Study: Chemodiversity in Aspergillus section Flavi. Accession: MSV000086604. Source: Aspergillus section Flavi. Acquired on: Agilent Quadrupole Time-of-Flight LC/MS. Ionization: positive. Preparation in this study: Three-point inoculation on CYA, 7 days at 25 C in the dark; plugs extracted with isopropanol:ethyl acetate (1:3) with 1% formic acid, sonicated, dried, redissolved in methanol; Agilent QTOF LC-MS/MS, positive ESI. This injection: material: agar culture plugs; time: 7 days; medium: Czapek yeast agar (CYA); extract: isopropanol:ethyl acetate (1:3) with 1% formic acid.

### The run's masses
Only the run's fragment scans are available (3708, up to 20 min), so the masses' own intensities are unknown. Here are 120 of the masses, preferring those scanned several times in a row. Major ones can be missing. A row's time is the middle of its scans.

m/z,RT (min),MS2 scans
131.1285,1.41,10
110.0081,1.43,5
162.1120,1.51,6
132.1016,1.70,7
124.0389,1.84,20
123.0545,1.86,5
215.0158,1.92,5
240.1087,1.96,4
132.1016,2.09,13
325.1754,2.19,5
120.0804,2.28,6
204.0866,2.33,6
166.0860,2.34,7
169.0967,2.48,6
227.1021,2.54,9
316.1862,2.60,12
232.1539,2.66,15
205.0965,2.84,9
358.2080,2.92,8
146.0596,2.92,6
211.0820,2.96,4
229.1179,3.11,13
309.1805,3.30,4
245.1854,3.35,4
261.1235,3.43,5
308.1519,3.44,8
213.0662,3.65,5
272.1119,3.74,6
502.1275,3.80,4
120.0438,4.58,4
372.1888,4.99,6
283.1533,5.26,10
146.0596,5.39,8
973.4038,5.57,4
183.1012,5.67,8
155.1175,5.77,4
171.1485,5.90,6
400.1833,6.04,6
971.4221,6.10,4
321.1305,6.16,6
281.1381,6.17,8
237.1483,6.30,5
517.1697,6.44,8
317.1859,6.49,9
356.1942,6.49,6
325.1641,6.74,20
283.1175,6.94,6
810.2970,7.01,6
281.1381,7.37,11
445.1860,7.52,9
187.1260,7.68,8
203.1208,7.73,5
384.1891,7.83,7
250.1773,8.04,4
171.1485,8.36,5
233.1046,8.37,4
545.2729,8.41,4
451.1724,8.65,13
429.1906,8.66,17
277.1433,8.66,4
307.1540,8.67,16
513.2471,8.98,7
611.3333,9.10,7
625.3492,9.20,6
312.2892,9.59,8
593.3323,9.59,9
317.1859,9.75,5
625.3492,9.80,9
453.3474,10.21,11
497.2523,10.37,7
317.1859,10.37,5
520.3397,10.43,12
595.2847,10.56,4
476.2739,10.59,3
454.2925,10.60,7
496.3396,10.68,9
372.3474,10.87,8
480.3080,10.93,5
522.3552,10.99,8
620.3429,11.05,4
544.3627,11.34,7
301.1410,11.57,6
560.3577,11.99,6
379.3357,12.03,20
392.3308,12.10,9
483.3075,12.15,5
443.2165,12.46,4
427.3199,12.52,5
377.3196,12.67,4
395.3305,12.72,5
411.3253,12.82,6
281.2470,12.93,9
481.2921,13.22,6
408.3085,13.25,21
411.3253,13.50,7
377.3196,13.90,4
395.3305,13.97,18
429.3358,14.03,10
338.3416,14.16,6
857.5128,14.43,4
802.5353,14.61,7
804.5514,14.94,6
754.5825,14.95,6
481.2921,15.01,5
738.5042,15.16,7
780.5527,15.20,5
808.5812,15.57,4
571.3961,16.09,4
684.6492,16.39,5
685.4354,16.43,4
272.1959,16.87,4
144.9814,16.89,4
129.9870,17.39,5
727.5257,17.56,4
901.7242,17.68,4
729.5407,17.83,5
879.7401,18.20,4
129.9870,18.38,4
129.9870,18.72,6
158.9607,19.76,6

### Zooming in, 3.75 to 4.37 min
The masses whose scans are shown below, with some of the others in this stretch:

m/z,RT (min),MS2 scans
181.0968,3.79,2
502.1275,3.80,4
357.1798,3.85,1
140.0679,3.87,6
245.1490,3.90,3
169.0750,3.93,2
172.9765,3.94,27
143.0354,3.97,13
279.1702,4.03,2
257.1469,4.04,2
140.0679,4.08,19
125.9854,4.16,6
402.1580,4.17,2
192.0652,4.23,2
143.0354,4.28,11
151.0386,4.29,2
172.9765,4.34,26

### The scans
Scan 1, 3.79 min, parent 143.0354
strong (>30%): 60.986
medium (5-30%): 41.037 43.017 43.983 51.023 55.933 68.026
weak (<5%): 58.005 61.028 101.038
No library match. Formula: undetermined. Fragments with one fitting formula: 51.023 C4H3+.

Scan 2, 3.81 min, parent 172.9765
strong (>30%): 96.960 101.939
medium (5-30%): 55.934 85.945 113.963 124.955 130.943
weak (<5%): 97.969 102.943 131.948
Reads as inorganic or metal-containing ion. Confidence 0.80.

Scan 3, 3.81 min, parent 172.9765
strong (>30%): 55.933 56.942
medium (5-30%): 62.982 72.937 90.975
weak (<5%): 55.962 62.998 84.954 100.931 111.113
Reads as inorganic or metal-containing ion. Confidence 0.80.

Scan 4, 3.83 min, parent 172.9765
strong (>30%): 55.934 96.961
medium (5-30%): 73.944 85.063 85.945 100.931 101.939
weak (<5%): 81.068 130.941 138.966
Reads as inorganic or metal-containing ion. Confidence 0.80.

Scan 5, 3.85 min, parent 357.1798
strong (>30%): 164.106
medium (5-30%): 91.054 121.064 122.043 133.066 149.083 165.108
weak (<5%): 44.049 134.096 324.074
C20H25N2O4+; most likely C20H24N2O4 as [M+H]+. No structure assigned. Confidence 0.91.
Ranked candidates for C20H24N2O4 [M+H]+:
  CCOc1ccc(CC(N)C(=O)NC(Cc2ccccc2)C(=O)O)cc1 (22%)
  not listed (78%)
Annotated peaks:
  91.054: C7H7+
  121.064: C8H9O+
  149.083: C9H11NO+•
  164.106: C10H14NO+ loss of C10H11NO3

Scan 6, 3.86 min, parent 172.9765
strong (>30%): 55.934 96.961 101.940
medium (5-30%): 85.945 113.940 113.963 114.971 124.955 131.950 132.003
Reads as inorganic or metal-containing ion. Confidence 0.80.

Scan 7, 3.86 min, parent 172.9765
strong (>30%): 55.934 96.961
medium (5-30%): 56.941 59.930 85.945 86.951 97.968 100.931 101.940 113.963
Reads as inorganic or metal-containing ion. Confidence 0.80.

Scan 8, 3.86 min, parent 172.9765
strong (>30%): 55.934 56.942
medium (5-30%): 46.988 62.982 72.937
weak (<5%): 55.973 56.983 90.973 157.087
Reads as inorganic or metal-containing ion. Confidence 0.80.

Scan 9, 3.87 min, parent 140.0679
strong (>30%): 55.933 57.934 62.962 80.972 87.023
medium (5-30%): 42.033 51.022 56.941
Ion formula C5H11NNaO2+; adduct and structure open. This scan alone may not settle the call. Much of the strong signal is not assigned to this ion.

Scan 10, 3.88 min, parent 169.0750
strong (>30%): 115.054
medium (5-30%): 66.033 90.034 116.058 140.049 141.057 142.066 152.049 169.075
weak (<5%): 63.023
[M+H]+ of C11H8N2; best candidate, uncertain: Norharman, c1ccc2c(c1)[nH]c1cnccc12. Confidence 0.57. Likely class: Indoles and derivatives.
Ranked candidates for C11H8N2 [M+H]+:
  Norharman, c1ccc2c(c1)[nH]c1cnccc12 (57%)
  5-Carboline, c1ccc2c(c1)[nH]c1ccncc12 (5%)
  not listed (38%)
Annotated peaks:
  63.023: C5H3+ loss of C6H6N2
  66.033: C4H4N+ loss of C7H5N
  90.034: C6H4N+ loss of C5H5N
  115.054: C9H7+ loss of C2H2N2
  140.049: C10H6N+ loss of CH3N
  141.057: C10H7N+•
  142.066: C10H8N+ loss of HCN
  152.049: C11H6N+ loss of NH3
  169.075: C11H9N2+ (precursor)

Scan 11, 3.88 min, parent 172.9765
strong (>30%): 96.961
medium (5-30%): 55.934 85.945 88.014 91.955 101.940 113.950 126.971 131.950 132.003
Reads as inorganic or metal-containing ion. Confidence 0.80.

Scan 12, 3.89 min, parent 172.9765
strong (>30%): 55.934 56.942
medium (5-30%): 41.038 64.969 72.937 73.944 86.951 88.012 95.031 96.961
Reads as inorganic or metal-containing ion. Confidence 0.80.

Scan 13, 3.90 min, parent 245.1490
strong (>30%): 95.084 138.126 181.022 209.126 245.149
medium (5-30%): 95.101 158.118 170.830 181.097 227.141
Tentative composition C11H21N2O4+.

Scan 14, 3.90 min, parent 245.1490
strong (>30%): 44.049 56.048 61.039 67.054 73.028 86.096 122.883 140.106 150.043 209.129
C11H21N2O4+; most likely C11H20N2O4 as [M+H]+. No structure assigned. Confidence 0.78.
Annotated peaks:
  44.049: C2H6N+
  67.054: C5H7+ loss of C6H14N2O4
  73.028: C3H5O2+ loss of C8H16N2O2
  86.096: C5H12N+ loss of C6H9NO4
  140.106: C8H14NO+ loss of C3H7NO3
  209.129: C11H17N2O2+ loss of 2 H2O

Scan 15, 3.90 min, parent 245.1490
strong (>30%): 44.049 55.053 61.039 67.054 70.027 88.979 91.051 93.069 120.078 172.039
Tentative composition C11H21N2O4+. Confidence 0.66.
Annotated peaks:
  44.049: C2H6N+
  55.053: C4H7+ loss of C7H14N2O4
  67.054: C5H7+ loss of C6H14N2O4
  93.069: C7H9+ loss of C4H12N2O4

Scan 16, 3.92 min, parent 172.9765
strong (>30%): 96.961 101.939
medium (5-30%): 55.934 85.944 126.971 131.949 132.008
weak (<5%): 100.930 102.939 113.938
Reads as inorganic or metal-containing ion. Confidence 0.80.

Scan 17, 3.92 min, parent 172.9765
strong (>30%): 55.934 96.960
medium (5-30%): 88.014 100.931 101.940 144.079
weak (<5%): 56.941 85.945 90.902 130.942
Reads as inorganic or metal-containing ion. Confidence 0.80.

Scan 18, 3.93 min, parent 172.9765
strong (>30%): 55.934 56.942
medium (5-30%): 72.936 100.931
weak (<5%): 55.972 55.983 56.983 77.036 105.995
Reads as inorganic or metal-containing ion. Confidence 0.80.

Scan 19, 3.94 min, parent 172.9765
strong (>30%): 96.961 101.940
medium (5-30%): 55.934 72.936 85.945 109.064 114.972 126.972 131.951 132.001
Reads as inorganic or metal-containing ion. Confidence 0.80.

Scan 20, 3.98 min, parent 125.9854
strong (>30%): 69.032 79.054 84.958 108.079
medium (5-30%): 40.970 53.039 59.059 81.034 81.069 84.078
Reads as inorganic or metal-containing ion. This scan alone may not settle the call. Confidence 0.77.

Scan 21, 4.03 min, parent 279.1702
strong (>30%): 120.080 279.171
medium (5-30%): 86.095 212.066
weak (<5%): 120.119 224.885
[M+H]+ of C15H22N2O3; a weak lead is H-Leu-Phe-OH, CC(C)CC(N)C(=O)NC(Cc1ccccc1)C(=O)O or something close to it. Confidence 0.64. Likely class: Carboxylic acids and derivatives.
Ranked candidates for C15H22N2O3 [M+H]+:
  H-Leu-Phe-OH, CC(C)CC(N)C(=O)NC(Cc1ccccc1)C(=O)O (28%)
  H-Phe-Leu-OH, CC(C)CC(NC(=O)C(N)Cc1ccccc1)C(=O)O (11%)
  Phenylalanylisoleucine, CCC(C)C(NC(=O)C(N)Cc1ccccc1)C(=O)O (10%)
  H-Ile-Phe, CCC(C)C(N)C(=O)NC(Cc1ccccc1)C(=O)O (4%)
  not listed (47%)
Annotated peaks:
  86.095: C5H12N+ loss of C10H11NO3
  120.080: C8H10N+ loss of C7H13NO3
  279.171: C15H23N2O3+ (precursor)

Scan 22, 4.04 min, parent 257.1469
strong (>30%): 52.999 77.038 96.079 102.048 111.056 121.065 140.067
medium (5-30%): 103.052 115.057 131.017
Tentative composition C10H22N2NaO4+. This scan alone may not settle the call. Confidence 0.64.
Annotated peaks:
  52.999: CH2NaO+
  77.038: C6H5+
  96.079: C4H11NNa+ loss of C6H11NO4
  111.056: C5H7N2O+
  121.065: C8H9O+
  140.067: C5H11NNaO2+ loss of C5H11NO2

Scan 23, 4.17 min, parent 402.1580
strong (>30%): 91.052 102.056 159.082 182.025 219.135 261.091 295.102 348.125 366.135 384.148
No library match. Formula: undetermined. Losses from the precursor: H2O to 384.148, 3 H2O to 348.125.

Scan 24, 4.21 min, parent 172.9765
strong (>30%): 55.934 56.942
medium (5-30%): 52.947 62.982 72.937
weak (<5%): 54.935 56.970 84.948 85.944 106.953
Reads as inorganic or metal-containing ion. Confidence 0.80.

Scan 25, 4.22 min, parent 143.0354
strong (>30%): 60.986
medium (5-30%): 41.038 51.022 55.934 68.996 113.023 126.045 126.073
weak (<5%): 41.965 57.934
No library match. Formula: undetermined. Fragments with one fitting formula: 51.022 C4H3+, 41.038 C3H5+.

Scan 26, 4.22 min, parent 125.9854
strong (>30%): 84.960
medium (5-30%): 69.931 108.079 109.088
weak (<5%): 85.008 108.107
Reads as inorganic or metal-containing ion. Confidence 0.80.

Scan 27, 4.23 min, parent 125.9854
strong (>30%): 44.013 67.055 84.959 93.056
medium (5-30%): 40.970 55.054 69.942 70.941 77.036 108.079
Reads as inorganic or metal-containing ion. This scan alone may not settle the call. Confidence 0.76.

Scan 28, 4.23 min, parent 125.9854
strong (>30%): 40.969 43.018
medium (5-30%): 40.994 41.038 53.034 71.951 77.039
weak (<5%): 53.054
Reads as inorganic or metal-containing ion. This scan alone may not settle the call. Confidence 0.71.

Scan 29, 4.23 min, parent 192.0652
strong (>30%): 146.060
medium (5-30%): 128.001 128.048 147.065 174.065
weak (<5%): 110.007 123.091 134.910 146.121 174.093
Likely (2-oxo-2,3-dihydro-1H-indol-3-yl)acetic acid, O=C(O)CC1C(O)=Nc2ccccc21 (C10H9NO3, [M+H]+). Confidence 0.73. Likely class: Indoles and derivatives. This scan alone may not settle the call.
Ranked candidates for C10H9NO3 [M+H]+:
  (2-oxo-2,3-dihydro-1H-indol-3-yl)acetic acid, O=C(O)CC1C(O)=Nc2ccccc21 (73%)
  4-hydroxy-1,2-dihydroquinoline-2-carboxylic acid, O=C(O)C1C=C(O)c2ccccc2N1 (3%)
  not listed (24%)
Annotated peaks:
  128.048: C9H6N+ loss of CH2O2 + H2O
  146.060: C9H8NO+ loss of CH2O2

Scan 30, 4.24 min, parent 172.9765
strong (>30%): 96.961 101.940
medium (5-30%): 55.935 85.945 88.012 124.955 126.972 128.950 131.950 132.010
Reads as inorganic or metal-containing ion. Confidence 0.80.

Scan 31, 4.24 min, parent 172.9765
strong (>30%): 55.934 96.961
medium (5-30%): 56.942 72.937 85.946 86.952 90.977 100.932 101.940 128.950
Reads as inorganic or metal-containing ion. Confidence 0.80.

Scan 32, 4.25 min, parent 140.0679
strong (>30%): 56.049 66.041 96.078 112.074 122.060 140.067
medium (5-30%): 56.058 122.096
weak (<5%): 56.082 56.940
Tentative composition C5H11NNaO2+. This scan alone may not settle the call.

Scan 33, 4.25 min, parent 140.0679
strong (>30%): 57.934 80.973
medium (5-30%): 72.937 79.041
Tentative composition C5H11NNaO2+. This scan alone may not settle the call. Much of the strong signal is not assigned to this ion.

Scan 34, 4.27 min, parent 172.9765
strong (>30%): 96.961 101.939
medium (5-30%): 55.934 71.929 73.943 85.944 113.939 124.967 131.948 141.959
Reads as inorganic or metal-containing ion. Confidence 0.80.

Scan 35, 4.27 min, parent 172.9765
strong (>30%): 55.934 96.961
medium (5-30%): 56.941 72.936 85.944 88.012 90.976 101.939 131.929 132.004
Reads as inorganic or metal-containing ion. Confidence 0.80.

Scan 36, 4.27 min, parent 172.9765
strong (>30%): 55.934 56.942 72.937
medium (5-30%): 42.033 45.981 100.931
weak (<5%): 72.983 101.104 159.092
Reads as inorganic or metal-containing ion. Confidence 0.80.

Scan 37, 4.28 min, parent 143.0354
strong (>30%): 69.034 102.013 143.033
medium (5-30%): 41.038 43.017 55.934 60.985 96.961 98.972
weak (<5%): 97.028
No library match. Formula: undetermined. Losses from the precursor: C2H2O3 to 69.034. Fragments with one fitting formula: 97.028 C5H5O2+, 41.038 C3H5+.

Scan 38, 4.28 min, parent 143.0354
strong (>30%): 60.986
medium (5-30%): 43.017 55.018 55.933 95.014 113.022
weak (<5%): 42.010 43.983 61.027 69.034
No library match. Formula: undetermined. Fragments with one fitting formula: 55.018 C3H3O+.

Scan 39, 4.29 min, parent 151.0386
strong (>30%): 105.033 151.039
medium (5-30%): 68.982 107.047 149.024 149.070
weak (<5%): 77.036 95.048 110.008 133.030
Tentative composition C8H7O3+. This spectrum alone may not be enough to confirm it.

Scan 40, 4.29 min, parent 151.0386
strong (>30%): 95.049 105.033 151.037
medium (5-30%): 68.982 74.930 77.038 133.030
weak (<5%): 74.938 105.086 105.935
Ion formula C8H7O3+; adduct and structure open. Confidence 0.99.
Ranked candidates for C8H6O3 [M+H]+:
  Benzoylformic acid, O=C(O)C(=O)c1ccccc1 (36%)
  4-Carboxybenzaldehyde, O=Cc1ccc(C(=O)O)cc1 (6%)
  not listed (58%)
Annotated peaks:
  77.038: C6H5+ loss of C2H2O3
  95.049: C6H7O+ loss of C2O2
  105.033: C7H5O+ loss of CH2O2
  151.037: C8H7O3+ (precursor)

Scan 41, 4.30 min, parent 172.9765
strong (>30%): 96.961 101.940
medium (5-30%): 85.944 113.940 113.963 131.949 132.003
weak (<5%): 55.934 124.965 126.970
Reads as inorganic or metal-containing ion. Confidence 0.80.

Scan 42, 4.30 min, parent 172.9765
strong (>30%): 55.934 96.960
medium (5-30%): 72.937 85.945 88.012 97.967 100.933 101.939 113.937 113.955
Reads as inorganic or metal-containing ion. Confidence 0.80.

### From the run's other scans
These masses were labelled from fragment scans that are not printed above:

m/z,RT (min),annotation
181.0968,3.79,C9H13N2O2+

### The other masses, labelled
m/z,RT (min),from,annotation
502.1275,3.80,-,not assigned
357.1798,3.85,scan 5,probably C20H24N2O4 [M+H]+
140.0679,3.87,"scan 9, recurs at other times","probably C5H11NNaO2+ (the spectrum may be mixed) (perhaps background, or a peak's tail)"
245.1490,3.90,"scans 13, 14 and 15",probably C11H20N2O4 [M+H]+
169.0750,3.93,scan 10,"tentatively Norharman, C11H8N2 [M+H]+"
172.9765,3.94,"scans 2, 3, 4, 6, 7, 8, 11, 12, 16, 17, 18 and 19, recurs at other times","probably an inorganic or metal-containing ion (perhaps background, or a peak's tail)"
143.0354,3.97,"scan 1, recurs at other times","not assigned (perhaps background, or a peak's tail)"
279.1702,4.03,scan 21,"tentatively H-Leu-Phe-OH or an isomer, C15H22N2O3 [M+H]+"
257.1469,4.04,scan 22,tentatively C10H22N2NaO4+
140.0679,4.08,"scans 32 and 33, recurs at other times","tentatively C5H11NNaO2+ (perhaps background, or a peak's tail)"
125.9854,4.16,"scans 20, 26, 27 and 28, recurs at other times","probably an inorganic or metal-containing ion (perhaps background, or a peak's tail)"
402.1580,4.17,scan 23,not assigned
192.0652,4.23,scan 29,"likely (2-oxo-2,3-dihydro-1H-indol-3-yl)acetic acid, C10H9NO3 [M+H]+"
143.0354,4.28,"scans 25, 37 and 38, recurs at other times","not assigned (perhaps background, or a peak's tail)"
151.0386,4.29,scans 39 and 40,tentatively C8H7O3+
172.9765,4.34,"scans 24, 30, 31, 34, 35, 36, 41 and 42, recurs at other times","probably an inorganic or metal-containing ion (perhaps background, or a peak's tail)"